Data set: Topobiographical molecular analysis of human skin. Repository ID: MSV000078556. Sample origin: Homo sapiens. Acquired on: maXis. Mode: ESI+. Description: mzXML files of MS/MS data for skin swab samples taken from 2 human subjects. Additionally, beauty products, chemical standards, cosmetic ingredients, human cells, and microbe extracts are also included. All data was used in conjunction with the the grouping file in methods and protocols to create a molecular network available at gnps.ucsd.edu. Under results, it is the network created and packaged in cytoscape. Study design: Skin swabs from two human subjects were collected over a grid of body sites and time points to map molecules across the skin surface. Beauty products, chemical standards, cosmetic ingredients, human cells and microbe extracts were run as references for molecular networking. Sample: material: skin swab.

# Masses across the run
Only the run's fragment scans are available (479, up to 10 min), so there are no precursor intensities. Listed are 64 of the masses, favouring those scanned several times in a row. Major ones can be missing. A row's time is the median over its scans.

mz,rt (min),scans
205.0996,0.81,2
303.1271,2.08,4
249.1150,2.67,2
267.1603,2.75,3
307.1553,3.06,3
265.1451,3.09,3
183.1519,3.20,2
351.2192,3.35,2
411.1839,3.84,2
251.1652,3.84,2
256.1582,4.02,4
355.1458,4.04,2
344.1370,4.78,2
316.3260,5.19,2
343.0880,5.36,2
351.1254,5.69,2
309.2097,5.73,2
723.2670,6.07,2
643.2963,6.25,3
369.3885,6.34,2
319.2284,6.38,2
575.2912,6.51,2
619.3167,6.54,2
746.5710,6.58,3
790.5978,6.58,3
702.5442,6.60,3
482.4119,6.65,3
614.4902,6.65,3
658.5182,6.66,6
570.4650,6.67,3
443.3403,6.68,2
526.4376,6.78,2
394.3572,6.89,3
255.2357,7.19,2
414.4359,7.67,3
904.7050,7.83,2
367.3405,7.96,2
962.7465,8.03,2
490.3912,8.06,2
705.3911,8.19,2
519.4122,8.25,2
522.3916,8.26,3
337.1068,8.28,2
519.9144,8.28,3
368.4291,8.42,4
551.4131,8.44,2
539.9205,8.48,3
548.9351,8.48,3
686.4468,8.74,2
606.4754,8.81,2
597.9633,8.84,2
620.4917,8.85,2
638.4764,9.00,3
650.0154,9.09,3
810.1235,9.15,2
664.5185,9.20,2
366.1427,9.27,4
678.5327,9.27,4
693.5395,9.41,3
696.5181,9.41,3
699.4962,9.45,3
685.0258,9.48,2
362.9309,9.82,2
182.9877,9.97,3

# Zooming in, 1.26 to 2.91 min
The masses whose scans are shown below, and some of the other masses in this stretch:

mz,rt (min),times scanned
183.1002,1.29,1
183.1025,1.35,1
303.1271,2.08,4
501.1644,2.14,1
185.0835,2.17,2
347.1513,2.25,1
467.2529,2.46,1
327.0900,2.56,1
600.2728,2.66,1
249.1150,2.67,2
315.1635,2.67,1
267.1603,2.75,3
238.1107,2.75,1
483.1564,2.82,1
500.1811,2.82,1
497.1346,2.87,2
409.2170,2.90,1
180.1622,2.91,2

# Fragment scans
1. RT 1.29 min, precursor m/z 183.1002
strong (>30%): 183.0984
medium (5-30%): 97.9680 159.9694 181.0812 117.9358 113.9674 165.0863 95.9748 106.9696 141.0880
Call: Ion formula probably C10H15O3+. This scan alone may not settle the call.

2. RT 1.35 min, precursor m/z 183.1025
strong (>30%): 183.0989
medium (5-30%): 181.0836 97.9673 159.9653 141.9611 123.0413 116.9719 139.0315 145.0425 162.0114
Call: Ion formula probably C10H15O3+. This scan alone may not settle the call.

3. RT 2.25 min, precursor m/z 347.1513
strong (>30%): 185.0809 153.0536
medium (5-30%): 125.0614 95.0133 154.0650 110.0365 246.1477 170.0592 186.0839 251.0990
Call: Ion formula probably C19H23O6+. This scan alone may not settle the call.
Peak formulas, by exact mass:
- 95.0133: C5H3O2+
- 153.0536: C8H9O3+
- 185.0809: C9H13O4+

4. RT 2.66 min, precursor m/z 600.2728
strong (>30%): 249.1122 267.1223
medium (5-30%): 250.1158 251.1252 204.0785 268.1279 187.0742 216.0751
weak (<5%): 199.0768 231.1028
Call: [M+NH4]+ of C28H38O13; a weak lead is Lyoniresinol 9'-glucoside, COc1cc(C2c3c(cc(OC)c(O)c3OC)CC(CO)C2COC2OC(CO)C(O)C(O)C2O)cc(OC)c1O or something close to it.
Peak formulas, by exact mass:
- 187.0742: C12H11O2+
- 204.0785: C15H10N+
- 249.1122: C14H17O4+
- 251.1252: C14H19O4+
- 267.1223: C14H19O5+

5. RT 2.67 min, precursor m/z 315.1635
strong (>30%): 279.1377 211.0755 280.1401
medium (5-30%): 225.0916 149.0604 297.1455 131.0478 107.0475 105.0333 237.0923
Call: Likely metal adduct ion.

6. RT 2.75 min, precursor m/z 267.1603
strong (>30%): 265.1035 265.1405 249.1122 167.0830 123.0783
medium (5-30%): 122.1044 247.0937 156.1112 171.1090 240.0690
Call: Ion formula probably C15H23O4+. This scan alone may not settle the call.

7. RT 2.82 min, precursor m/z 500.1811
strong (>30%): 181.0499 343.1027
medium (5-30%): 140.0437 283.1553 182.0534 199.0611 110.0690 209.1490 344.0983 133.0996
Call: Ion formula probably C22H30NO12+.
Peak formulas, by exact mass:
- 133.0996: C10H13+
- 181.0499: C9H9O4+
- 343.1027: C15H19O9+
- 344.0983: C14H18NO9+
Chance of each structure for C22H26O12 [M+NH4]+:
- 4-Hydroxy-2-methoxyphenol 1-O-(6-O-syringoyl)glucoside, COc1cc(O)ccc1OC1OC(COC(=O)c2cc(OC)c(O)c(OC)c2)C(O)C(O)C1O (35%)
- COc1cc(OC2OC(COC(=O)c3cc(OC)c(O)c(OC)c3)C(O)C(O)C2O)ccc1O (5%)
- other (60%)

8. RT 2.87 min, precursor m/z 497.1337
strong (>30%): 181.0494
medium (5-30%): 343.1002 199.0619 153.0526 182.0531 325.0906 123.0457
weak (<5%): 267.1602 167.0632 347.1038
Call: [M+H]+ of C22H24O13; a weak lead is COc1cc(C(=O)OCC2OC(Oc3cc(C(=O)O)ccc3O)C(O)C(O)C2O)cc(OC)c1O or something close to it. Class: Tannins.
Peak formulas, by exact mass:
- 153.0526: C8H9O3+
- 181.0494: C9H9O4+
- 325.0906: C15H17O8+
- 343.1002: C15H19O9+

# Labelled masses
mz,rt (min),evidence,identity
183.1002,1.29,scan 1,tentatively C10H15O3+
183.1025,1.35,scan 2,tentatively C10H15O3+
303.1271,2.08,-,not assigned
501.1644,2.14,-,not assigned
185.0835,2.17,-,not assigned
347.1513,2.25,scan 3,tentatively C19H23O6+
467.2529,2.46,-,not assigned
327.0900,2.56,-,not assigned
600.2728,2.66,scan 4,"tentatively Lyoniresinol 9'-glucoside or an isomer, C28H38O13 [M+NH4]+"
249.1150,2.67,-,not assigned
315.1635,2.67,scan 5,probably a metal adduct ion
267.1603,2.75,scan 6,tentatively C15H23O4+
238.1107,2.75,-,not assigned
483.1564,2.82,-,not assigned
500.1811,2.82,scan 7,tentatively C22H30NO12+
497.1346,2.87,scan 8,"tentatively COc1cc(C(=O)OCC2OC(Oc3cc(C(=O)O)ccc3O)C(O)C(O)C2O)cc(OC)c1O or an isomer, C22H24O13 [M+H]+"
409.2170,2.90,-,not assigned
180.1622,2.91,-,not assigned